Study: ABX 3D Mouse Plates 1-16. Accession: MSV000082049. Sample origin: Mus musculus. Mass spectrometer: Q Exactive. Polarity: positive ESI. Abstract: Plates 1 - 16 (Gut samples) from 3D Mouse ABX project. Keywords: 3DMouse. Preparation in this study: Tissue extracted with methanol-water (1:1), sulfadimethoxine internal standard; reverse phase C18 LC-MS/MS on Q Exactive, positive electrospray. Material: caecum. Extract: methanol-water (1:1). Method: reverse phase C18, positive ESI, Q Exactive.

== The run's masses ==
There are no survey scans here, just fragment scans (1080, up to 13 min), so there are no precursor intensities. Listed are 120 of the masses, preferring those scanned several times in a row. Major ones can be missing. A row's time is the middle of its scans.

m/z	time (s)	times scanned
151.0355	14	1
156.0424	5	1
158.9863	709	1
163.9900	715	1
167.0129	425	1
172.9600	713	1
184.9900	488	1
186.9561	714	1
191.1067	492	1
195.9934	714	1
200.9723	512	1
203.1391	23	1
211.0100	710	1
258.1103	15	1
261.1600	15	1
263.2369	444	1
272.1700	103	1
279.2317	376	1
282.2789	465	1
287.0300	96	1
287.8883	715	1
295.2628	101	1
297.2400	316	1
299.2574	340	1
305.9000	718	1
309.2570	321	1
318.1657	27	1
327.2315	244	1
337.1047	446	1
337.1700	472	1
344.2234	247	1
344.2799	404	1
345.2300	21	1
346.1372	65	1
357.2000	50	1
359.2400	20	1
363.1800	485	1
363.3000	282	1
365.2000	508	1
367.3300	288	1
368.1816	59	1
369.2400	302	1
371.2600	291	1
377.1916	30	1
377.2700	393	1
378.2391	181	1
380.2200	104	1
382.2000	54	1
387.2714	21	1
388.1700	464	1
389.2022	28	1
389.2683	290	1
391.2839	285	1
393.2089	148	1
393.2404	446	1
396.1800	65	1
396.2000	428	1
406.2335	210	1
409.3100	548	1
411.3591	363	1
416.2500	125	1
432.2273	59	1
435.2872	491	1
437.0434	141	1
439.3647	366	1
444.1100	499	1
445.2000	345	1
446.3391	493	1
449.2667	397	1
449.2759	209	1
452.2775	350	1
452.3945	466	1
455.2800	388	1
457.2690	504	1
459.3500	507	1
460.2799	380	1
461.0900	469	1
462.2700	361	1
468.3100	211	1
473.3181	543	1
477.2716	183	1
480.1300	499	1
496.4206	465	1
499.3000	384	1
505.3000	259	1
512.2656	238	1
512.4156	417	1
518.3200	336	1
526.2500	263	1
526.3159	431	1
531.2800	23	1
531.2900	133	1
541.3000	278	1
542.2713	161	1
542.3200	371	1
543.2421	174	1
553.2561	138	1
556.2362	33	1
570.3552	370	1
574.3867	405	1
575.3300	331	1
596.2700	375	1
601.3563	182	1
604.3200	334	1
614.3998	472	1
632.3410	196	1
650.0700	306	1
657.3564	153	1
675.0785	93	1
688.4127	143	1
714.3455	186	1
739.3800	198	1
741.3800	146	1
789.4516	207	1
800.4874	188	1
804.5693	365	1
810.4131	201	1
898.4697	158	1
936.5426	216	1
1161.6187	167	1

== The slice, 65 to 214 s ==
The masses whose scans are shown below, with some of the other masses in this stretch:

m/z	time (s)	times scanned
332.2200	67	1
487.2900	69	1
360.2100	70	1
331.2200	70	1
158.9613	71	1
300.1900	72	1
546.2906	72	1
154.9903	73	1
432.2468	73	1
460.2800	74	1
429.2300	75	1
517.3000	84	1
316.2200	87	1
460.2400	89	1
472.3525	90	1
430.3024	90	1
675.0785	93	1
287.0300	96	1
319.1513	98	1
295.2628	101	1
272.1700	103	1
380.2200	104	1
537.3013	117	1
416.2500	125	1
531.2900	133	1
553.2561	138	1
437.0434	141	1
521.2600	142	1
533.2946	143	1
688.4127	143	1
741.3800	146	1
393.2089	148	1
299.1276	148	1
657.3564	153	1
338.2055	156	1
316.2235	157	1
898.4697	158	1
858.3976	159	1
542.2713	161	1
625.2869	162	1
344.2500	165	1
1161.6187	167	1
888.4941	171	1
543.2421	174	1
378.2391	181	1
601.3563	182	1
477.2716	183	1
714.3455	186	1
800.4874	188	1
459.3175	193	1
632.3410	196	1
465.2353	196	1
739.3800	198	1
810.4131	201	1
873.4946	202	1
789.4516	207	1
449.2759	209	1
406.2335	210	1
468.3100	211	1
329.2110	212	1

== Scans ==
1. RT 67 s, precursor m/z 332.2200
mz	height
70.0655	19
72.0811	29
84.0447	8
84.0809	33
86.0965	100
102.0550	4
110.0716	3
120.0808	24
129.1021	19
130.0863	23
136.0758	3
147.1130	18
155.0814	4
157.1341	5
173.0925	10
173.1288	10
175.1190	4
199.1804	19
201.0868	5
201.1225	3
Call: Fragments with one fitting formula: 173.1288 C8H17N2O2+, 173.0925 C7H13N2O3+, 147.1130 C6H15N2O2+, 130.0863 C6H12NO2+, 129.1021 C6H13N2O+, 120.0808 C8H10N+, 86.0965 C5H12N+, 84.0809 C5H10N+, 84.0447 C4H6NO+, 72.0811 C4H10N+, 70.0655 C4H8N+. Commonly read as 120.0808 (phenylalanine immonium), 86.0965 (leucine or isoleucine immonium), 84.0809 (lysine or pipecolate immonium), though other structures fit. No confident formula. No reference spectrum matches.

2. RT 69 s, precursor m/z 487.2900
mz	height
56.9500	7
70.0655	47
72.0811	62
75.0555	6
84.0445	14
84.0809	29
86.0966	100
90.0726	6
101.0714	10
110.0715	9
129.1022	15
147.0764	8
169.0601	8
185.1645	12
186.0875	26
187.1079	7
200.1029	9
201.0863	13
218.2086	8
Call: Fragments with one fitting formula: 147.0764 C5H11N2O3+, 129.1022 C6H13N2O+, 110.0715 C5H8N3+, 101.0714 C4H9N2O+, 86.0966 C5H12N+, 84.0809 C5H10N+, 84.0445 C4H6NO+, 75.0555 C2H7N2O+, 72.0811 C4H10N+, 70.0655 C4H8N+. Commonly read as 86.0966 (leucine or isoleucine immonium), 84.0809 (lysine or pipecolate immonium), 70.0655 (proline immonium), though other structures fit. No confident formula. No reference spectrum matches.

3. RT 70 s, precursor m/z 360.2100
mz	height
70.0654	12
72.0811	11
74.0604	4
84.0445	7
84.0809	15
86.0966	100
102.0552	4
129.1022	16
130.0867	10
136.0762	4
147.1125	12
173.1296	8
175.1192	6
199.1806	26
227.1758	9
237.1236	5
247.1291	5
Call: Fragments with one fitting formula: 147.1125 C6H15N2O2+, 130.0867 C6H12NO2+, 129.1022 C6H13N2O+, 86.0966 C5H12N+, 84.0809 C5H10N+, 84.0445 C4H6NO+, 72.0811 C4H10N+, 70.0654 C4H8N+. Commonly read as 86.0966 (leucine or isoleucine immonium), though other structures fit. Ranked ion formulas (unconfirmed): C20H30N3OS+ 0.12. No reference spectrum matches.

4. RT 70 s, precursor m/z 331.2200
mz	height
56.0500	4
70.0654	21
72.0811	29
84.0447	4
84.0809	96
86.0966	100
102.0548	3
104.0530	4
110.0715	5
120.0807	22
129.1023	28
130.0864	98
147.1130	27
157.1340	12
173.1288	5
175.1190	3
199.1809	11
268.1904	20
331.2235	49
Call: Fragments with one fitting formula: 147.1130 C6H15N2O2+, 130.0864 C6H12NO2+, 129.1023 C6H13N2O+, 120.0807 C8H10N+, 86.0966 C5H12N+, 84.0809 C5H10N+, 72.0811 C4H10N+, 70.0654 C4H8N+. Commonly read as 120.0807 (phenylalanine immonium), 86.0966 (leucine or isoleucine immonium), 84.0809 (lysine or pipecolate immonium), though other structures fit. No confident formula. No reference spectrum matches.

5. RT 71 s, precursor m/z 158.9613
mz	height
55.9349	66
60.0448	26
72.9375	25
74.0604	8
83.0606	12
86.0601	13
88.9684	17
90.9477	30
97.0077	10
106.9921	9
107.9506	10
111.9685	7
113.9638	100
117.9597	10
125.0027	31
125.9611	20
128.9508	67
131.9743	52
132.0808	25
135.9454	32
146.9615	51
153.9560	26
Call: Reads as salt cluster ion. (p = 0.80)

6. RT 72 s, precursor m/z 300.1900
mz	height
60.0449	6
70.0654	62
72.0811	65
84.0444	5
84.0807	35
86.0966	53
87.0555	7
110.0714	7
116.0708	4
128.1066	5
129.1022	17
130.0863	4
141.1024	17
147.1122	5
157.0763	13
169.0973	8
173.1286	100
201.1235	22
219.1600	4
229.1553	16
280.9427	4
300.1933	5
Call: Fragments with one fitting formula: 173.1286 C8H17N2O2+, 169.0973 C8H13N2O2+, 141.1024 C7H13N2O+, 129.1022 C6H13N2O+, 110.0714 C5H8N3+, 87.0555 C3H7N2O+, 86.0966 C5H12N+, 84.0807 C5H10N+, 72.0811 C4H10N+, 70.0654 C4H8N+, 60.0449 C2H6NO+. Commonly read as 86.0966 (leucine or isoleucine immonium), 84.0807 (lysine or pipecolate immonium), 70.0654 (proline immonium), though other structures fit. No confident formula. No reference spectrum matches.

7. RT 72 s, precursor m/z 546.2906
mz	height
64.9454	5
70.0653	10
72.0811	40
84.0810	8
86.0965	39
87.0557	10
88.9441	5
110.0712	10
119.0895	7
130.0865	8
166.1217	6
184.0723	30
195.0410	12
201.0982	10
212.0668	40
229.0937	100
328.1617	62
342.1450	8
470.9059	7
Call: Likely formula C22H39N7O9 ([M+H]+, ion C22H40N7O9+). (p = 0.76).
Fragment ions:
  229.0937 = C8H13N4O4+
  212.0668 = C8H10N3O4+
  201.0982 = C7H13N4O3+
  130.0865 = C6H12NO2+
  110.0712 = C5H8N3+
  87.0557 = C3H7N2O+
  86.0965 = C5H12N+
  84.0810 = C5H10N+
  72.0811 = C4H10N+
  70.0653 = C4H8N+

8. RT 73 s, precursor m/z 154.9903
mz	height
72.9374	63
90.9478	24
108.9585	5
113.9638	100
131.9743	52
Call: Reads as inorganic or metal-containing ion. (p = 0.80)

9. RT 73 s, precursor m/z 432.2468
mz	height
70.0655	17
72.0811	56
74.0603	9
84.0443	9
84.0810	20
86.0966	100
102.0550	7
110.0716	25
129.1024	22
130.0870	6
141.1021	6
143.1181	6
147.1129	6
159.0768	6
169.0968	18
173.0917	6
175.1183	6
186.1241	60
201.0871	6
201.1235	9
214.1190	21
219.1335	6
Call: Fragments with one fitting formula: 173.0917 C7H13N2O3+, 159.0768 C6H11N2O3+, 147.1129 C6H15N2O2+, 143.1181 C7H15N2O+, 141.1021 C7H13N2O+, 130.0870 C6H12NO2+, 129.1024 C6H13N2O+, 110.0716 C5H8N3+, 102.0550 C4H8NO2+, 86.0966 C5H12N+, 84.0810 C5H10N+, 84.0443 C4H6NO+, 74.0603 C3H8NO+, 72.0811 C4H10N+, 70.0655 C4H8N+. Commonly read as 110.0716 (histidine immonium), 86.0966 (leucine or isoleucine immonium), 84.0810 (lysine or pipecolate immonium), though other structures fit. Ranked ion formulas (unconfirmed): C21H35N3NaO5+ 0.12. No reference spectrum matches.

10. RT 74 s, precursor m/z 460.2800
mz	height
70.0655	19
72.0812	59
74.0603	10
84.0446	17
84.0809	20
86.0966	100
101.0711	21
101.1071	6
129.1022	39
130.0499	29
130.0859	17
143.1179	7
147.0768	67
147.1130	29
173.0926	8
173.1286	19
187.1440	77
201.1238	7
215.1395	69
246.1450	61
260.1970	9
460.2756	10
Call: Ion formula probably C21H44NNaO6P+. This spectrum alone may not be enough to confirm it.

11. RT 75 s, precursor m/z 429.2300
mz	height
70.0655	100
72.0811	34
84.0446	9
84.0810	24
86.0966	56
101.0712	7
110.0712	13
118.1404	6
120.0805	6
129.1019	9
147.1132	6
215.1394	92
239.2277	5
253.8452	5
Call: Fragments with one fitting formula: 147.1132 C6H15N2O2+, 120.0805 C8H10N+, 110.0712 C5H8N3+, 101.0712 C4H9N2O+, 86.0966 C5H12N+, 84.0810 C5H10N+, 84.0446 C4H6NO+, 72.0811 C4H10N+, 70.0655 C4H8N+. Commonly read as 86.0966 (leucine or isoleucine immonium), 84.0810 (lysine or pipecolate immonium), 70.0655 (proline immonium), though other structures fit. Ranked ion formulas (unconfirmed): C24H34N2O3P+ 0.15. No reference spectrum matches.

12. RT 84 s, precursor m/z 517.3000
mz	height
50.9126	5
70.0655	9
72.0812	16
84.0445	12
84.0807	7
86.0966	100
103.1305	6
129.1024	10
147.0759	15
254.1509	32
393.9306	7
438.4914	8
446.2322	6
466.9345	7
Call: Ion formula probably C22H41N6O8+. (p = 0.73). Class: Carboxylic acids and derivatives.
Fragment ions:
  254.1509 = C12H20N3O3+
  147.0759 = C5H11N2O3+
  129.1024 = C6H13N2O+
  86.0966 = C5H12N+
  84.0807 = C5H10N+
  84.0445 = C4H6NO+
  72.0812 = C4H10N+
  70.0655 = C4H8N+

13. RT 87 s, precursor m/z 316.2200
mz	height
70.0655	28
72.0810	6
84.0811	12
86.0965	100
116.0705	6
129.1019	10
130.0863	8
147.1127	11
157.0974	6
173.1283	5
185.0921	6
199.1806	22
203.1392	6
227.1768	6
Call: Fragments with one fitting formula: 147.1127 C6H15N2O2+, 116.0705 C5H10NO2+, 86.0965 C5H12N+, 84.0811 C5H10N+, 72.0810 C4H10N+, 70.0655 C4H8N+. Commonly read as 86.0965 (leucine or isoleucine immonium), 70.0655 (proline immonium), though other structures fit. No confident formula. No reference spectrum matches.

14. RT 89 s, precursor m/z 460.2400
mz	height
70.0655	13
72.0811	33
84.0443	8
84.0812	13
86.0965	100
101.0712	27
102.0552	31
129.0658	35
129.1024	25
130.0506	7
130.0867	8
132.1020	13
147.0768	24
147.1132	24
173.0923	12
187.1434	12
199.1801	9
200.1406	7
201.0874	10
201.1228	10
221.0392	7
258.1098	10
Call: Likely formula C19H33N5O8 ([M+H]+, ion C19H34N5O8+). (p = 0.82).
Fragment ions:
  258.1098 = C12H18O6+•
  201.1228 = C9H17N2O3+
  201.0874 = C8H13N2O4+
  199.1801 = C11H23N2O+
  173.0923 = C7H13N2O3+
  147.1132 = C6H15N2O2+
  147.0768 = C5H11N2O3+
  132.1020 = C6H14NO2+
  130.0867 = C6H12NO2+
  130.0506 = C5H8NO3+
  129.1024 = C6H13N2O+
  129.0658 = C5H9N2O2+
  102.0552 = C4H8NO2+
  101.0712 = C4H9N2O+
  86.0965 = C5H12N+
  84.0812 = C5H10N+
  84.0443 = C4H6NO+
  72.0811 = C4H10N+
  70.0655 = C4H8N+

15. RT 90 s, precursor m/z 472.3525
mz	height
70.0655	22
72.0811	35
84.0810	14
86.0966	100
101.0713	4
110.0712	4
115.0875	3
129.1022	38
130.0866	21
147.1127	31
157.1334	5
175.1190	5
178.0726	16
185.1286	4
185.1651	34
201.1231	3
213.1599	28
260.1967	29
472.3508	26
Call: Fragments with one fitting formula: 147.1127 C6H15N2O2+, 130.0866 C6H12NO2+, 129.1022 C6H13N2O+, 86.0966 C5H12N+, 84.0810 C5H10N+, 72.0811 C4H10N+, 70.0655 C4H8N+. Commonly read as 86.0966 (leucine or isoleucine immonium), 70.0655 (proline immonium), though other structures fit. Ranked ion formulas (unconfirmed): C28H46N3O3+ 0.36. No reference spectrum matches.

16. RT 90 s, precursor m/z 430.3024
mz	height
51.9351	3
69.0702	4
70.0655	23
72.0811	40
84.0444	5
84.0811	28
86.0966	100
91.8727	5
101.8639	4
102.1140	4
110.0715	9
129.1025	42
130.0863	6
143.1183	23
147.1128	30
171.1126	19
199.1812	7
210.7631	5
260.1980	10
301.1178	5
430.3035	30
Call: [M+H]+ of C20H39N5O5; a weak lead is CCC(C)C(N)C(=O)NC(C(=O)NC(C)C(=O)NC(CCCCN)C(=O)O)C(C)C or something close to it. (p = 0.52). Class: Polypeptides.
Fragment ions:
  430.3035 = precursor
  260.1980 = C12H26N3O3+
  199.1812 = C11H23N2O+
  171.1126 = C8H15N2O2+
  147.1128 = C6H15N2O2+
  143.1183 = C7H15N2O+
  130.0863 = C6H12NO2+
  129.1025 = C6H13N2O+
  110.0715 = C5H8N3+
  86.0966 = C5H12N+
  84.0811 = C5H10N+
  84.0444 = C4H6NO+
  72.0811 = C4H10N+
  70.0655 = C4H8N+
  69.0702 = C5H9+

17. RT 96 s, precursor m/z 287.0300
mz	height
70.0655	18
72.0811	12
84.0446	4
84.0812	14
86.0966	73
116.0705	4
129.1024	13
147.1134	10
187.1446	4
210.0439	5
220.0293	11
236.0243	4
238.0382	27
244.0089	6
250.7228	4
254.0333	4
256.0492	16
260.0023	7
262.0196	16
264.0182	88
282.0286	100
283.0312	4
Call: Fragments with one fitting formula: 86.0966 C5H12N+, 84.0812 C5H10N+, 72.0811 C4H10N+, 70.0655 C4H8N+. Commonly read as 86.0966 (leucine or isoleucine immonium), 70.0655 (proline immonium), though other structures fit. No confident formula. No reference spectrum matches.

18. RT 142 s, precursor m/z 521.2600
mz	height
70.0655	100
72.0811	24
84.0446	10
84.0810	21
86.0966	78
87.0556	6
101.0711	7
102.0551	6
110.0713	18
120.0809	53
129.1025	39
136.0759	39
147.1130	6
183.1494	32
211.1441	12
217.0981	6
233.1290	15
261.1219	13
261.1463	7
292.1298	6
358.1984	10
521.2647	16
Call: Likely formula C25H36N4O8 ([M+H]+, ion C25H37N4O8+). (p = 0.84). Class: Polypeptides. A better scan would help confirm this.
Possible structures for C25H36N4O8 [M+H]+ (probability):
  CCC(C)C(NC(=O)C1CCCN1C(=O)C(N)Cc1ccc(O)cc1)C(=O)NC(CCC(=O)O)C(=O)O (in silico): 12%
  CC(C)CC(NC(=O)C1CCCN1C(=O)C(N)Cc1ccc(O)cc1)C(=O)NC(CCC(=O)O)C(=O)O (in silico): 4%
  something else: 84%
Fragment ions:
  521.2647 = precursor
  358.1984 = C16H28N3O6+
  292.1298 = C14H18N3O4+
  233.1290 = C13H17N2O2+
  217.0981 = C12H13N2O2+
  211.1441 = C11H19N2O2+
  183.1494 = C10H19N2O+
  147.1130 = C6H15N2O2+
  136.0759 = C8H10NO+
  129.1025 = C6H13N2O+
  120.0809 = C8H10N+
  110.0713 = C5H8N3+
  102.0551 = C4H8NO2+
  101.0711 = C4H9N2O+
  87.0556 = C3H7N2O+
  86.0966 = C5H12N+
  84.0810 = C5H10N+
  84.0446 = C4H6NO+
  72.0811 = C4H10N+
  70.0655 = C4H8N+

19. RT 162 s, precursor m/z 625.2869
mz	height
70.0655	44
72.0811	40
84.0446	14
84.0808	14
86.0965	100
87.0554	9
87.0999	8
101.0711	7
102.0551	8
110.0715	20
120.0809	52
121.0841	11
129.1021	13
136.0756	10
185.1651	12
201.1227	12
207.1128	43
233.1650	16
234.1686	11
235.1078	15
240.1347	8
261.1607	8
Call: Fragments with one fitting formula: 136.0756 C8H10NO+, 129.1021 C6H13N2O+, 120.0809 C8H10N+, 110.0715 C5H8N3+, 102.0551 C4H8NO2+, 101.0711 C4H9N2O+, 87.0554 C3H7N2O+, 86.0965 C5H12N+, 84.0808 C5H10N+, 84.0446 C4H6NO+, 72.0811 C4H10N+, 70.0655 C4H8N+. Commonly read as 120.0809 (phenylalanine immonium), 110.0715 (histidine immonium), 86.0965 (leucine or isoleucine immonium), though other structures fit. Ranked ion formulas (unconfirmed): C32H41N4O9+ 0.13. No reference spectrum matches.

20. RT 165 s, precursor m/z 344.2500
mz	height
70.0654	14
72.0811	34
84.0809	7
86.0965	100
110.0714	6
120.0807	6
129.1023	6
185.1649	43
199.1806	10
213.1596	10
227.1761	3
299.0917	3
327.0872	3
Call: Fragments with one fitting formula: 129.1023 C6H13N2O+, 120.0807 C8H10N+, 110.0714 C5H8N3+, 86.0965 C5H12N+, 84.0809 C5H10N+, 72.0811 C4H10N+, 70.0654 C4H8N+. Commonly read as 86.0965 (leucine or isoleucine immonium), though other structures fit. No confident formula. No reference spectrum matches.

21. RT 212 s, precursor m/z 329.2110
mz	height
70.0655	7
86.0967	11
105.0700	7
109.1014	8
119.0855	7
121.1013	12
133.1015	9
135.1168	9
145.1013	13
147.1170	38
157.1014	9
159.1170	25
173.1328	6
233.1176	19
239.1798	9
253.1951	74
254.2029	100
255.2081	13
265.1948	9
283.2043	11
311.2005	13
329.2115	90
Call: Neutral losses: H2O to 311.2005. Fragments with one fitting formula: 173.1328 C13H17+, 159.1170 C12H15+, 157.1014 C12H13+, 147.1170 C11H15+, 145.1013 C11H13+, 135.1168 C10H15+, 133.1015 C10H13+, 121.1013 C9H13+, 119.0855 C9H11+, 109.1014 C8H13+, 105.0700 C8H9+, 86.0967 C5H12N+, 70.0655 C4H8N+. No confident formula. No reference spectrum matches.

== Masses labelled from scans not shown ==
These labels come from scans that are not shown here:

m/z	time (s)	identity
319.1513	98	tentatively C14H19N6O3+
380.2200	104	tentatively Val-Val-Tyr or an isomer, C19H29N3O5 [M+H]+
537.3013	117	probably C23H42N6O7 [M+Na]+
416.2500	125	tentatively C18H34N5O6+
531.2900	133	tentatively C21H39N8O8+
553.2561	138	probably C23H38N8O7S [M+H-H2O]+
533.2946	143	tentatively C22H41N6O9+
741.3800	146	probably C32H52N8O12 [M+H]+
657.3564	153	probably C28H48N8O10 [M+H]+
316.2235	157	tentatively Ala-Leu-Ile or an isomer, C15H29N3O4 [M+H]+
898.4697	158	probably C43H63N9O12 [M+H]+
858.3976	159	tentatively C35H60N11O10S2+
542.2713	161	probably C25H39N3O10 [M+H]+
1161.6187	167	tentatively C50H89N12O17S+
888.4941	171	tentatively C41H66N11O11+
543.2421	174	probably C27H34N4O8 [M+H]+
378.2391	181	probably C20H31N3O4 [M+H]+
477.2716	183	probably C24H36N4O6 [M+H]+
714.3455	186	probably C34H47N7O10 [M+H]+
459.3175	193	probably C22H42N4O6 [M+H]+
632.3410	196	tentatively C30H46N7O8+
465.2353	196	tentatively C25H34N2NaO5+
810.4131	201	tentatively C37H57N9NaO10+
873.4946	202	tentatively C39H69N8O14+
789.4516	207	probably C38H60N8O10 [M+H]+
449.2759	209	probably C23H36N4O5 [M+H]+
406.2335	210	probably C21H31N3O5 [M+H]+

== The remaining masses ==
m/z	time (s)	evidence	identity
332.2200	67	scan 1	unknown
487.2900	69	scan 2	unknown
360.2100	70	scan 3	unknown
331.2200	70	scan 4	unknown
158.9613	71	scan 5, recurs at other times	probably a salt cluster ion (perhaps background, or a peak's tail)
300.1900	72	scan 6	unknown
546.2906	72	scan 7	probably C22H39N7O9 [M+H]+
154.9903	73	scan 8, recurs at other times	probably an inorganic or metal-containing ion (perhaps background, or a peak's tail)
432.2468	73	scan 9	unknown
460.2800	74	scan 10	tentatively C21H44NNaO6P+
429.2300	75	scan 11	unknown
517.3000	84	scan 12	tentatively C22H41N6O8+
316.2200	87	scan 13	unknown
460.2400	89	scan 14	probably C19H33N5O8 [M+H]+
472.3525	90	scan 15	unknown
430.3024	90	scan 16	tentatively CCC(C)C(N)C(=O)NC(C(=O)NC(C)C(=O)NC(CCCCN)C(=O)O)C(C)C or an isomer, C20H39N5O5 [M+H]+
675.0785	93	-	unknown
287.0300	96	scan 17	unknown
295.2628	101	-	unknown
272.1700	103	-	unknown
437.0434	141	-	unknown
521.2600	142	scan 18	probably C25H36N4O8 [M+H]+
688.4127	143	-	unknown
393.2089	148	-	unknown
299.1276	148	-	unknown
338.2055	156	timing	probably [M+Na]+ of the molecule that gives 316.2235 (tentatively Ala-Leu-Ile or an isomer)
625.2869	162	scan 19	unknown
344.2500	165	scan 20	unknown
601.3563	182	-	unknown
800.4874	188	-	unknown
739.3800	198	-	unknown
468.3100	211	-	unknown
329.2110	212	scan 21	unknown

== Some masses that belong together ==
- At 157 s, 2 masses probably come from one molecule, tentatively Ala-Leu-Ile or an isomer (C15H29N3O4): 316.2235 [M+H]+ and 338.2055 [M+Na]+.